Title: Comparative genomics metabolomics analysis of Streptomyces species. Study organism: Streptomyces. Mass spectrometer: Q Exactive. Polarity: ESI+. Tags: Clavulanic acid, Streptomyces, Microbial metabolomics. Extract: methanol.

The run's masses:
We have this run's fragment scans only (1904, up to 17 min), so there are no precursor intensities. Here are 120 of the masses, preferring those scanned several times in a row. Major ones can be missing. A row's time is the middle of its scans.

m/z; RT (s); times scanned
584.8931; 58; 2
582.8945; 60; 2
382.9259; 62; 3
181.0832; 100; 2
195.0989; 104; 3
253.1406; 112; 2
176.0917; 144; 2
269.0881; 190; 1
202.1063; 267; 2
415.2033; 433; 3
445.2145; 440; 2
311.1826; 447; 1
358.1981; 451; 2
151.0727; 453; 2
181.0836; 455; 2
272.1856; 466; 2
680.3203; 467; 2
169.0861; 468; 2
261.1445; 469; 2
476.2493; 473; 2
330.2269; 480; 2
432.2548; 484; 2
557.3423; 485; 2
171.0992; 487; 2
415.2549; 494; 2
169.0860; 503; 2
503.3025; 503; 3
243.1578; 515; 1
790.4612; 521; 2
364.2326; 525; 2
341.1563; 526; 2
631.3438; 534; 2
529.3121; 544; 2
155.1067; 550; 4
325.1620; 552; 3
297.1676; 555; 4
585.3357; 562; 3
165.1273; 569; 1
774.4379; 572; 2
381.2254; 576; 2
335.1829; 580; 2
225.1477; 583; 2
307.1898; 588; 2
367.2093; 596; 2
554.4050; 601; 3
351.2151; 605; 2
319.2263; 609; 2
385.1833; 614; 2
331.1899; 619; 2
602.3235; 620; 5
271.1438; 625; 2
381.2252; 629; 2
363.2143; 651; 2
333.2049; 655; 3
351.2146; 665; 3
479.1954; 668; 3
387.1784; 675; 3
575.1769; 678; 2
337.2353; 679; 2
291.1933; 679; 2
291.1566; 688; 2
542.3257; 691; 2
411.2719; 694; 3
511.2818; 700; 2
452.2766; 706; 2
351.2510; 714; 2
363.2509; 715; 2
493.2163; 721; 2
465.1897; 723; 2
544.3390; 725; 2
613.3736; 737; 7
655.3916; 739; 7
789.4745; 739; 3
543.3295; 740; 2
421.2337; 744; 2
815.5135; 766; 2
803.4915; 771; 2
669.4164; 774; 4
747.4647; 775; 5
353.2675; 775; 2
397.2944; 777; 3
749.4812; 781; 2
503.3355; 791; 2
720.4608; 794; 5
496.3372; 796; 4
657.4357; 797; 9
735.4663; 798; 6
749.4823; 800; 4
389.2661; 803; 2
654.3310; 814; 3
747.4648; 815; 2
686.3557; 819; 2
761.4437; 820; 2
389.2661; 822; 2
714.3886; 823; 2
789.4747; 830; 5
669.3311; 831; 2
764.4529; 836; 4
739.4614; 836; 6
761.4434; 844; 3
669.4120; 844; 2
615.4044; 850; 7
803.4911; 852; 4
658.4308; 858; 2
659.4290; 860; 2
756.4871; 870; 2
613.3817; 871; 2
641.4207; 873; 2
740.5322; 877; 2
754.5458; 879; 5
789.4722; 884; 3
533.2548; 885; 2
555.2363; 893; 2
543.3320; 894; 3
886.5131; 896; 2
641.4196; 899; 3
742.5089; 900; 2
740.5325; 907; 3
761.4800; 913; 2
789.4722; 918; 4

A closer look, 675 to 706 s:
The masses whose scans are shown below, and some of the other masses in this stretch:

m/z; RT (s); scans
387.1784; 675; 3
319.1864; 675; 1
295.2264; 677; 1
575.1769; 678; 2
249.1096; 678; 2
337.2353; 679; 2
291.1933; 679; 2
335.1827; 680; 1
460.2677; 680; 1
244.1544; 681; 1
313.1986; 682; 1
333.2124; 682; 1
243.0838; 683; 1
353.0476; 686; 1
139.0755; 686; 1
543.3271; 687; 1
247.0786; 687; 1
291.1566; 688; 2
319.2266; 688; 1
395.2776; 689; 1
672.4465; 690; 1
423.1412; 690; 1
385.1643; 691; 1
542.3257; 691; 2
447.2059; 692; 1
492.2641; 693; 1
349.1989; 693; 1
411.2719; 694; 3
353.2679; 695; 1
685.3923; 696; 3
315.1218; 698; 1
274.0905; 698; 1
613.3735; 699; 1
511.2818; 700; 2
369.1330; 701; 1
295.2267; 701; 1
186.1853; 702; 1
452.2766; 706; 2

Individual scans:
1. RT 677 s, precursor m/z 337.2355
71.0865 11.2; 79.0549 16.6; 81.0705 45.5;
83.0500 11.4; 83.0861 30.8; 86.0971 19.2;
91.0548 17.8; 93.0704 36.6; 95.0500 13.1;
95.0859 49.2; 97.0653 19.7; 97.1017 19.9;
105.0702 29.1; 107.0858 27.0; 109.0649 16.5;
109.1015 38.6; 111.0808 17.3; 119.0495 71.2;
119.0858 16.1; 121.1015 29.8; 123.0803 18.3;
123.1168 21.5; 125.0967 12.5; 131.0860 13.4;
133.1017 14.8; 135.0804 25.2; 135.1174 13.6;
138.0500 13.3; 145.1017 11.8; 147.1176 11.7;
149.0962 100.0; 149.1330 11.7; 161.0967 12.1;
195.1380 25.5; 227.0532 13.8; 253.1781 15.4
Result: Small ions: 149.0962 C10H13O+, 135.1174 C10H15+, 135.0804 C9H11O+, 133.1017 C10H13+, 131.0860 C10H11+, 125.0967 C8H13O+, 123.1168 C9H15+, 123.0803 C8H11O+, 121.1015 C9H13+, 119.0858 C9H11+, 111.0808 C7H11O+, 109.1015 C8H13+, 109.0649 C7H9O+, 107.0858 C8H11+, 105.0702 C8H9+, 97.1017 C7H13+, 97.0653 C6H9O+, 95.0859 C7H11+, 93.0704 C7H9+, 91.0548 C7H7+, 86.0971 C5H12N+, 83.0861 C6H11+, 81.0705 C6H9+, 79.0549 C6H7+. Often a marker: 91.0548 (benzyl or tropylium), 86.0971 (leucine or isoleucine immonium); isomers are possible. No formula scored well. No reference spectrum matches.

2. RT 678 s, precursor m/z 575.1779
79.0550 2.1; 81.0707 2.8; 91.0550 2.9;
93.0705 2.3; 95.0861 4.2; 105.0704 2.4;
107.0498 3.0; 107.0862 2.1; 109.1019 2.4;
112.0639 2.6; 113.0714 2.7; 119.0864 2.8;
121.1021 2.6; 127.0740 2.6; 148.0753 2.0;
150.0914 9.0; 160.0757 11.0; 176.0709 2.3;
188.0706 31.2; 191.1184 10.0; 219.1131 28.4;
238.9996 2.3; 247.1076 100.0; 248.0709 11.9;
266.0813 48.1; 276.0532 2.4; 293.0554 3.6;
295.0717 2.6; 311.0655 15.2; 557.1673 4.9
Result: Small ions: 160.0757 C10H10NO+, 150.0914 C9H12NO+. Candidate ion formulas, none certain: C24H32N4NaO9S+ 0.11. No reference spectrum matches.

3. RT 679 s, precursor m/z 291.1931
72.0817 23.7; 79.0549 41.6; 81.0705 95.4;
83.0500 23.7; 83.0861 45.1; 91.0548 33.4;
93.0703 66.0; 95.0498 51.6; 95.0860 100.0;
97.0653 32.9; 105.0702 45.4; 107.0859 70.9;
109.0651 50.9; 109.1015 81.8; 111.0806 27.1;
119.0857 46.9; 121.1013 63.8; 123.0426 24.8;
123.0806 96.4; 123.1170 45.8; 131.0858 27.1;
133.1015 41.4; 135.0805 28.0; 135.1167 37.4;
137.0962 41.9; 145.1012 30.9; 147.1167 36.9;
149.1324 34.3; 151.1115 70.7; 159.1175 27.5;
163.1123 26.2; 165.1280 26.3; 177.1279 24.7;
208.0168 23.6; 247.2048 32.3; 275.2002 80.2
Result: Ion formula probably C16H28NaO3+. Possibly formed in the source. Estimated probability 0.76.
Peak assignments: 79.0549 C6H7+; 81.0705 C6H9+; 83.0500 C5H7O+; 83.0861 C6H11+; 91.0548 C7H7+; 93.0703 C7H9+; 95.0498 C6H7O+; 95.0860 C7H11+; 97.0653 C6H9O+; 105.0702 C8H9+; 107.0859 C8H11+; 109.0651 C7H9O+; 109.1015 C8H13+; 111.0806 C7H11O+; 119.0857 C9H11+; 121.1013 C9H13+; 123.0426 C5H8NaO2+; 123.0806 C8H11O+; 123.1170 C9H15+; 131.0858 C10H11+; 133.1015 C10H13+; 135.0805 C9H11O+; 135.1167 C10H15+; 137.0962 C9H13O+; 145.1012 C11H13+; 147.1167 C11H15+; 149.1324 C11H17+; 151.1115 C10H15O+; 159.1175 C12H15+; 163.1123 C11H15O+; 165.1280 C11H17O+; 177.1279 C12H17O+; 247.2048 C15H28NaO+

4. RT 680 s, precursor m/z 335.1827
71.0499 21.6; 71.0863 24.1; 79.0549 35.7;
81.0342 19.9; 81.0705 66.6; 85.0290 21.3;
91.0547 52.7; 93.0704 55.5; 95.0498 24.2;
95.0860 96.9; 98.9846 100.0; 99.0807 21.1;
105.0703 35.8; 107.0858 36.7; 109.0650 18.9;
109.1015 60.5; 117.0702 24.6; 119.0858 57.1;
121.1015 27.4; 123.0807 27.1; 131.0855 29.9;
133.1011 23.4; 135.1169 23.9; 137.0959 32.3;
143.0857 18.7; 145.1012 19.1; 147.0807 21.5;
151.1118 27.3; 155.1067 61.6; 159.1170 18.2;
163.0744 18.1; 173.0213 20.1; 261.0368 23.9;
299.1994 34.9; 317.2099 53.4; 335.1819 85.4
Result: Likely formula C17H28O5 ([M+Na]+, ion C17H28NaO5+). Estimated probability 0.92.
Peak assignments: 71.0499 C4H7O+; 71.0863 C5H11+; 79.0549 C6H7+; 81.0342 C5H5O+; 81.0705 C6H9+; 85.0290 C4H5O2+; 91.0547 C7H7+; 93.0704 C7H9+; 95.0498 C6H7O+; 95.0860 C7H11+; 99.0807 C6H11O+; 105.0703 C8H9+; 107.0858 C8H11+; 109.0650 C7H9O+; 109.1015 C8H13+; 117.0702 C9H9+; 119.0858 C9H11+; 121.1015 C9H13+; 123.0807 C8H11O+; 131.0855 C10H11+; 133.1011 C10H13+; 135.1169 C10H15+; 137.0959 C9H13O+; 143.0857 C11H11+; 145.1012 C11H13+; 147.0807 C10H11O+; 151.1118 C10H15O+; 155.1067 C9H15O2+; 159.1170 C12H15+; 335.1819 precursor

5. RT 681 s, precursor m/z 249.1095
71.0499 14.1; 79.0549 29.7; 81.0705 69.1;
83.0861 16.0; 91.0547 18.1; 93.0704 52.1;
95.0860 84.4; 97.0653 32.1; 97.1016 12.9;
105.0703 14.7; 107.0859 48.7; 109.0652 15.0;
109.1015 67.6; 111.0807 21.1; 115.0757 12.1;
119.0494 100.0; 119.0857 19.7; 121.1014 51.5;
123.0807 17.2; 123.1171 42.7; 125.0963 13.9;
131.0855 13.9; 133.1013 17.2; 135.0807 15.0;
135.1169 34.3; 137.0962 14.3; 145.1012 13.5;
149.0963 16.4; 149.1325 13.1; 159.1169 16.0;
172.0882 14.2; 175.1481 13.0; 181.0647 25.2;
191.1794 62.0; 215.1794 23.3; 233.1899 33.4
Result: Likely formula C12H18O4 ([M+Na]+, ion C12H18NaO4+). Estimated probability 0.93.
Peak assignments: 71.0499 C4H7O+; 79.0549 C6H7+; 81.0705 C6H9+; 83.0861 C6H11+; 91.0547 C7H7+; 93.0704 C7H9+; 95.0860 C7H11+; 97.0653 C6H9O+; 97.1016 C7H13+; 105.0703 C8H9+; 107.0859 C8H11+; 109.0652 C7H9O+; 109.1015 C8H13+; 111.0807 C7H11O+; 115.0757 C6H11O2+; 119.0494 C8H7O+; 119.0857 C9H11+; 121.1014 C9H13+; 123.0807 C8H11O+; 123.1171 C9H15+; 125.0963 C8H13O+; 131.0855 C10H11+; 133.1013 C10H13+; 135.0807 C9H11O+; 135.1169 C10H15+; 137.0962 C9H13O+; 145.1012 C11H13+; 149.0963 C10H13O+; 172.0882 C12H12O+•

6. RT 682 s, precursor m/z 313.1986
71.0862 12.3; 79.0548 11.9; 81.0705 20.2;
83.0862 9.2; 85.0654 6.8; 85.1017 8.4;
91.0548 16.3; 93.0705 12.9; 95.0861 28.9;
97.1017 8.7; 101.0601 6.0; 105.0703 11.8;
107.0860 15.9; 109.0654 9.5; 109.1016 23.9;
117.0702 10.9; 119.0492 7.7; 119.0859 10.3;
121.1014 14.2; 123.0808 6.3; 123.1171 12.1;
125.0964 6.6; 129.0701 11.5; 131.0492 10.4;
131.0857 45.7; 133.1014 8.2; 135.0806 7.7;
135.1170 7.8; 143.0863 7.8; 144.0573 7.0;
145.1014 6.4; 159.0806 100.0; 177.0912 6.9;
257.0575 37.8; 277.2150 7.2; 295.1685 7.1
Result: Small ions: 145.1014 C11H13+, 143.0863 C11H11+, 135.1170 C10H15+, 133.1014 C10H13+, 131.0857 C10H11+, 129.0701 C10H9+, 123.1171 C9H15+, 121.1014 C9H13+, 119.0859 C9H11+, 117.0702 C9H9+, 109.1016 C8H13+, 109.0654 C7H9O+, 107.0860 C8H11+, 105.0703 C8H9+, 101.0601 C5H9O2+, 97.1017 C7H13+, 95.0861 C7H11+, 93.0705 C7H9+, 91.0548 C7H7+, 85.1017 C6H13+, 85.0654 C5H9O+, 83.0862 C6H11+, 81.0705 C6H9+, 79.0548 C6H7+, 71.0862 C5H11+. Often a marker: 91.0548 (benzyl or tropylium); isomers are possible. No formula scored well. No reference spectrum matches.

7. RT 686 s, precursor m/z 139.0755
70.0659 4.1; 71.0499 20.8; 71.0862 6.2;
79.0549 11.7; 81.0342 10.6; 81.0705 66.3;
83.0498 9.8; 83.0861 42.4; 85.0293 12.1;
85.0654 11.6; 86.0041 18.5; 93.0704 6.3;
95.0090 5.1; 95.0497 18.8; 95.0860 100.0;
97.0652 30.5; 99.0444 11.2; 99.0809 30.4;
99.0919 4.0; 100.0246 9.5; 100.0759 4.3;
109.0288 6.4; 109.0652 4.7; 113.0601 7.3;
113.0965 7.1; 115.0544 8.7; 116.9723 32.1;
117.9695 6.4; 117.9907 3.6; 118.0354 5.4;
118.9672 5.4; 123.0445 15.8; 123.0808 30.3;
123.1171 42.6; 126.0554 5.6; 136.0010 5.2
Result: Likely formula C8H10O2 ([M+H]+, ion C8H11O2+). Estimated probability 0.75.
Peak assignments: 71.0499 C4H7O+; 79.0549 C6H7+; 81.0342 C5H5O+; 81.0705 C6H9+; 83.0498 C5H7O+; 83.0861 C6H11+; 85.0293 C4H5O2+; 85.0654 C5H9O+; 93.0704 C7H9+; 95.0497 C6H7O+; 95.0860 C7H11+; 97.0652 C6H9O+; 99.0444 C5H7O2+; 109.0288 C6H5O2+; 109.0652 C7H9O+; 113.0601 C6H9O2+; 123.0445 C7H7O2+

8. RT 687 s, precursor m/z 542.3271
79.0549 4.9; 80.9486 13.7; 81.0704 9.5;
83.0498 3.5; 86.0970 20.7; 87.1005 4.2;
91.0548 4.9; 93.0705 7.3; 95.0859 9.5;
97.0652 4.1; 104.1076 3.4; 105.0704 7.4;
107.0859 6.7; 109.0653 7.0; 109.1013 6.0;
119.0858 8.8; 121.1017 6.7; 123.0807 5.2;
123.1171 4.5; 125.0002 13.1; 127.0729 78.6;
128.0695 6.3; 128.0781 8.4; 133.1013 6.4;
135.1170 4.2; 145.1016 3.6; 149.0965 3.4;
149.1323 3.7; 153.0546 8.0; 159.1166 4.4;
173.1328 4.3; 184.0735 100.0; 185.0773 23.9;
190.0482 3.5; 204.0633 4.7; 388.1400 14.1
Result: Small ions: 153.0546 C8H9O3+, 133.1013 C10H13+, 123.0807 C8H11O+, 121.1017 C9H13+, 119.0858 C9H11+, 109.1013 C8H13+, 109.0653 C7H9O+, 107.0859 C8H11+, 105.0704 C8H9+, 95.0859 C7H11+, 93.0705 C7H9+, 86.0970 C5H12N+, 81.0704 C6H9+. No formula scored well. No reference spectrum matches.

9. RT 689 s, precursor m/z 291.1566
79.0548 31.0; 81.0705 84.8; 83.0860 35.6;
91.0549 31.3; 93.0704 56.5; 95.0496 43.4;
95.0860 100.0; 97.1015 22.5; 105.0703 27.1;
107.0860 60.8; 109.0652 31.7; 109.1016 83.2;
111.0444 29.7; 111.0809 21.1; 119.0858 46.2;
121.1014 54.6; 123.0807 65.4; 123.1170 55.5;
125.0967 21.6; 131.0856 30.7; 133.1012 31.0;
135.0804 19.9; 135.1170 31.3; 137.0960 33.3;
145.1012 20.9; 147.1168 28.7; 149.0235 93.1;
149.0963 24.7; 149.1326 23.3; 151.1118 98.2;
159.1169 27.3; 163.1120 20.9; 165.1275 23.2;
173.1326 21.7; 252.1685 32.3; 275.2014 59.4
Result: Likely formula C15H24O4 ([M+Na]+, ion C15H24NaO4+). This scan alone may not settle the call. Estimated probability 0.83.
Peak assignments: 79.0548 C6H7+; 81.0705 C6H9+; 83.0860 C6H11+; 91.0549 C7H7+; 93.0704 C7H9+; 95.0496 C6H7O+; 95.0860 C7H11+; 97.1015 C7H13+; 105.0703 C8H9+; 107.0860 C8H11+; 109.0652 C7H9O+; 109.1016 C8H13+; 111.0444 C6H7O2+; 111.0809 C7H11O+; 119.0858 C9H11+; 121.1014 C9H13+; 123.0807 C8H11O+; 123.1170 C9H15+; 125.0967 C8H13O+; 131.0856 C10H11+; 133.1012 C10H13+; 135.0804 C9H11O+; 135.1170 C10H15+; 137.0960 C9H13O+; 145.1012 C11H13+; 147.1168 C11H15+; 149.0963 C10H13O+; 149.1326 C11H17+; 151.1118 C10H15O+; 159.1169 C12H15+; 163.1120 C11H15O+; 165.1275 C11H17O+; 173.1326 C13H17+

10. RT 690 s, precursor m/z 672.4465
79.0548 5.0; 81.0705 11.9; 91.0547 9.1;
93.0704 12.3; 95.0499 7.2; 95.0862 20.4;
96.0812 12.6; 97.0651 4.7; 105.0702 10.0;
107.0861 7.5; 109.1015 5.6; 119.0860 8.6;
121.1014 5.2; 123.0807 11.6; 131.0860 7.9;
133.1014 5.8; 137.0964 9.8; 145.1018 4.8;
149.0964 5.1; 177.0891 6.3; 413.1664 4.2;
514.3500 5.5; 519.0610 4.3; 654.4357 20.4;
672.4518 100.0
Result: Ion formula probably C39H62NO8+. Estimated probability 0.81.
Peak assignments: 79.0548 C6H7+; 81.0705 C6H9+; 91.0547 C7H7+; 93.0704 C7H9+; 95.0499 C6H7O+; 95.0862 C7H11+; 96.0812 C6H10N+; 97.0651 C6H9O+; 105.0702 C8H9+; 107.0861 C8H11+; 109.1015 C8H13+; 119.0860 C9H11+; 121.1014 C9H13+; 123.0807 C8H11O+; 131.0860 C10H11+; 133.1014 C10H13+; 137.0964 C9H13O+; 145.1018 C11H13+; 149.0964 C10H13O+; 514.3500 C28H50O8+•; 672.4518 precursor

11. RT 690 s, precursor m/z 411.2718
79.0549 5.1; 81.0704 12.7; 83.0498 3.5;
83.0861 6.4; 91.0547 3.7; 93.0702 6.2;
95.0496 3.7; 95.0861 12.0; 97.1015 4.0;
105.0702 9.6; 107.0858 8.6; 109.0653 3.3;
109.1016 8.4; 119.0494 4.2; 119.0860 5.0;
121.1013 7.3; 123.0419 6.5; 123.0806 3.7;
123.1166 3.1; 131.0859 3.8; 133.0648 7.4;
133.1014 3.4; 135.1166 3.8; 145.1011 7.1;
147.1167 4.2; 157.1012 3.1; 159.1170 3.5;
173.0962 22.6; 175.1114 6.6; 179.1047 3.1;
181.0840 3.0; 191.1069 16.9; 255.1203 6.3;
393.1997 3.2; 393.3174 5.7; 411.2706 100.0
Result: Ion formula probably C21H40NaO6+. Another ion of the same compound would help confirm this. Estimated probability 0.53.
Peak assignments: 79.0549 C6H7+; 81.0704 C6H9+; 83.0498 C5H7O+; 83.0861 C6H11+; 91.0547 C7H7+; 93.0702 C7H9+; 95.0496 C6H7O+; 95.0861 C7H11+; 97.1015 C7H13+; 105.0702 C8H9+; 107.0858 C8H11+; 109.0653 C7H9O+; 109.1016 C8H13+; 119.0494 C8H7O+; 119.0860 C9H11+; 121.1013 C9H13+; 123.0419 C5H8NaO2+; 123.0806 C8H11O+; 123.1166 C9H15+; 131.0859 C10H11+; 133.0648 C9H9O+; 133.1014 C10H13+; 135.1166 C10H15+; 145.1011 C11H13+; 147.1167 C11H15+; 157.1012 C12H13+; 159.1170 C12H15+; 173.0962 C12H13O+; 175.1114 C12H15O+; 179.1047 C9H16NaO2+; 181.0840 C8H14NaO3+; 191.1069 C12H15O2+; 255.1203 C11H20NaO5+; 411.2706 precursor

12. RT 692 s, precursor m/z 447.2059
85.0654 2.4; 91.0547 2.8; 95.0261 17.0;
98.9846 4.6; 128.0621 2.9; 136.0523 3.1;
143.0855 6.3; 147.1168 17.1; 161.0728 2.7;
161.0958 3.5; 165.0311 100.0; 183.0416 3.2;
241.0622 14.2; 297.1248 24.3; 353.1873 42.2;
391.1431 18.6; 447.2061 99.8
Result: Small ions: 147.1168 C11H15+, 143.0855 C11H11+. Candidate ion formulas, none certain: C21H37O6P2+ 0.26. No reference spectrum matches.

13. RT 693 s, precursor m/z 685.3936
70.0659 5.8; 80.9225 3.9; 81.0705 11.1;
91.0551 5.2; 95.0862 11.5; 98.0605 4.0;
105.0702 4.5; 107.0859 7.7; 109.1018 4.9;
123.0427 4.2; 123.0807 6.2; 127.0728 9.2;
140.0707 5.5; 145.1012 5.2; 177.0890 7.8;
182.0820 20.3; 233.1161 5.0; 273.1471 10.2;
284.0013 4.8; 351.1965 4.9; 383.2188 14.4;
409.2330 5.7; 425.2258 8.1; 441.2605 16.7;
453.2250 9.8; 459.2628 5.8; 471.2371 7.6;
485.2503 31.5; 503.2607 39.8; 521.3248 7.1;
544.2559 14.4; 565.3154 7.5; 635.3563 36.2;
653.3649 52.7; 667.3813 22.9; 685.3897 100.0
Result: Small ions: 145.1012 C11H13+, 140.0707 C7H10NO2+, 123.0807 C8H11O+, 109.1018 C8H13+, 107.0859 C8H11+, 105.0702 C8H9+, 98.0605 C5H8NO+, 95.0862 C7H11+, 81.0705 C6H9+, 70.0659 C4H8N+. No formula scored well. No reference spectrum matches.

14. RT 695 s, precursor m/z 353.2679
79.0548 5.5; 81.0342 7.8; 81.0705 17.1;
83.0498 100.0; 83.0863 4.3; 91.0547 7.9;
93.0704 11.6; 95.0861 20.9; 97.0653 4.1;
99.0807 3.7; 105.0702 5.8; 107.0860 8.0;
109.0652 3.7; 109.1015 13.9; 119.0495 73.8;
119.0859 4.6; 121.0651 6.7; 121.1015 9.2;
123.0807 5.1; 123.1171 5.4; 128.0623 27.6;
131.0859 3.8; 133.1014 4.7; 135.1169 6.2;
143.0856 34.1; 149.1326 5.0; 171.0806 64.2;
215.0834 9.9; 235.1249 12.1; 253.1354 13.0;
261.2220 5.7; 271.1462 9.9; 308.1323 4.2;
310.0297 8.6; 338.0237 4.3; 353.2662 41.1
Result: Likely formula C21H36O4 ([M+H]+, ion C21H37O4+). Estimated probability 0.90.
Peak assignments: 79.0548 C6H7+; 81.0342 C5H5O+; 81.0705 C6H9+; 83.0498 C5H7O+; 83.0863 C6H11+; 91.0547 C7H7+; 93.0704 C7H9+; 95.0861 C7H11+; 97.0653 C6H9O+; 105.0702 C8H9+; 107.0860 C8H11+; 109.1015 C8H13+; 119.0495 C8H7O+; 119.0859 C9H11+; 121.0651 C8H9O+; 121.1015 C9H13+; 123.0807 C8H11O+; 123.1171 C9H15+; 128.0623 C10H8+•; 133.1014 C10H13+; 135.1169 C10H15+; 143.0856 C11H11+; 149.1326 C11H17+; 171.0806 C12H11O+; 261.2220 C18H29O+; 353.2662 precursor

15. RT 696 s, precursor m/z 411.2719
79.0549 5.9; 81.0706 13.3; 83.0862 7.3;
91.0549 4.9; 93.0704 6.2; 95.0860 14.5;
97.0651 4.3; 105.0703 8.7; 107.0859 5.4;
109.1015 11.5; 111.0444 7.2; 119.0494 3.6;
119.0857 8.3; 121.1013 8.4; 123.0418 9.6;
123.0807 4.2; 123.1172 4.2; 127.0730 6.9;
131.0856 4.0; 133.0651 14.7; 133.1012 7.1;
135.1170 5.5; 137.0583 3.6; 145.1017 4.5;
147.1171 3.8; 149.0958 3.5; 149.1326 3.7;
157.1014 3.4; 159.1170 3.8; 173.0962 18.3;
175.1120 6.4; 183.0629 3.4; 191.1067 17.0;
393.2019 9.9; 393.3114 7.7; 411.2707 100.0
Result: Small ions: 159.1170 C12H15+, 157.1014 C12H13+, 149.1326 C11H17+, 147.1171 C11H15+, 145.1017 C11H13+, 135.1170 C10H15+, 133.1012 C10H13+, 131.0856 C10H11+, 123.1172 C9H15+, 123.0807 C8H11O+, 121.1013 C9H13+, 119.0857 C9H11+, 111.0444 C6H7O2+, 109.1015 C8H13+, 107.0859 C8H11+, 105.0703 C8H9+, 97.0651 C6H9O+, 95.0860 C7H11+, 93.0704 C7H9+, 91.0549 C7H7+, 83.0862 C6H11+, 81.0706 C6H9+, 79.0549 C6H7+. Often a marker: 91.0549 (benzyl or tropylium); isomers are possible. Candidate ion formulas, none certain: C21H40NaO6+ 0.11. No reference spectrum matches.

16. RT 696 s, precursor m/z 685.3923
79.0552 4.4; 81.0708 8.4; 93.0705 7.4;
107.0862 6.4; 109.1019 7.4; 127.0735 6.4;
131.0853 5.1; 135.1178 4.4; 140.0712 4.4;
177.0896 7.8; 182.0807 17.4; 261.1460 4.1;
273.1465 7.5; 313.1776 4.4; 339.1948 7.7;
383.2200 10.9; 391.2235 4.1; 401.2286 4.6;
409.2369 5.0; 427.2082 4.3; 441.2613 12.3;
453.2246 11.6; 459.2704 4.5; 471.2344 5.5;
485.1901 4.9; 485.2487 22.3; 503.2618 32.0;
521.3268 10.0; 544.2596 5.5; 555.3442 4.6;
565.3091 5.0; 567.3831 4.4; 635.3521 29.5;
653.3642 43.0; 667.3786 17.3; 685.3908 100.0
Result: Likely formula C37H58O10 ([M+Na]+, ion C37H58NaO10+).

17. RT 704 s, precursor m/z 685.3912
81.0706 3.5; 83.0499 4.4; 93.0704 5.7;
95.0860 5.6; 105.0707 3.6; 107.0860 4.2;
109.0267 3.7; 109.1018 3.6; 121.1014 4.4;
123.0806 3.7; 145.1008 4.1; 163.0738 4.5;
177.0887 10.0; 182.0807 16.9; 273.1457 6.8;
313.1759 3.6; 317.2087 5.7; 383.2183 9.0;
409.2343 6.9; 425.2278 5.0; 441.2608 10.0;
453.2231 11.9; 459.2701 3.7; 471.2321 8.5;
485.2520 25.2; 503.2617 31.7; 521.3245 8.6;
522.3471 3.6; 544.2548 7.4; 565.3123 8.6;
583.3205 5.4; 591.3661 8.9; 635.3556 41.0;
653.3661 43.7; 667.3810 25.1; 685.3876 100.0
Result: Losses from the precursor: H2O to 667.3810, CH4O to 653.3661. Small ions: 123.0806 C8H11O+, 121.1014 C9H13+, 109.1018 C8H13+, 107.0860 C8H11+, 95.0860 C7H11+, 93.0704 C7H9+, 83.0499 C5H7O+. No formula scored well. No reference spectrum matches.

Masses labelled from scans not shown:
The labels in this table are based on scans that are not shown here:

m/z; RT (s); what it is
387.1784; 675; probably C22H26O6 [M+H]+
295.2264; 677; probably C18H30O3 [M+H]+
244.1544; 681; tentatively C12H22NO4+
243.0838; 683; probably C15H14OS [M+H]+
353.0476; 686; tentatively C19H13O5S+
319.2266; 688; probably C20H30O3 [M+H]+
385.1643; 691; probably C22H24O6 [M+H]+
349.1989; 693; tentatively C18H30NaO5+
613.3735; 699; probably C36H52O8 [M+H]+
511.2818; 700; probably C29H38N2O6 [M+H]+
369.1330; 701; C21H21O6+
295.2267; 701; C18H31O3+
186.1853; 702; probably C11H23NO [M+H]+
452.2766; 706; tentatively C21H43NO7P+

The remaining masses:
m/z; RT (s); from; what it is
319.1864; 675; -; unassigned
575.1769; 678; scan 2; unassigned
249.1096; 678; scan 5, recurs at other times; probably C12H18O4 [M+Na]+ (perhaps background, or a peak's tail)
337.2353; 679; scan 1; unassigned
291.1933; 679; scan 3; tentatively C16H28NaO3+
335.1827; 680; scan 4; probably C17H28O5 [M+Na]+
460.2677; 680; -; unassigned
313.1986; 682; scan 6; unassigned
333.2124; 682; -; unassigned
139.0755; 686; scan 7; probably C8H10O2 [M+H]+
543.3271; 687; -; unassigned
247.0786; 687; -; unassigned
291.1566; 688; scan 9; probably C15H24O4 [M+Na]+
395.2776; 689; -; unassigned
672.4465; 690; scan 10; tentatively C39H62NO8+
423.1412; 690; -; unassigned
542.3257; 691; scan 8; unassigned
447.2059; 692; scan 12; unassigned
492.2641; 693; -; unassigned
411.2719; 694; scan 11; tentatively C21H40NaO6+
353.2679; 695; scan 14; probably C21H36O4 [M+H]+
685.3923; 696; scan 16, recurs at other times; probably C37H58O10 [M+Na]+ (perhaps background, or a peak's tail)
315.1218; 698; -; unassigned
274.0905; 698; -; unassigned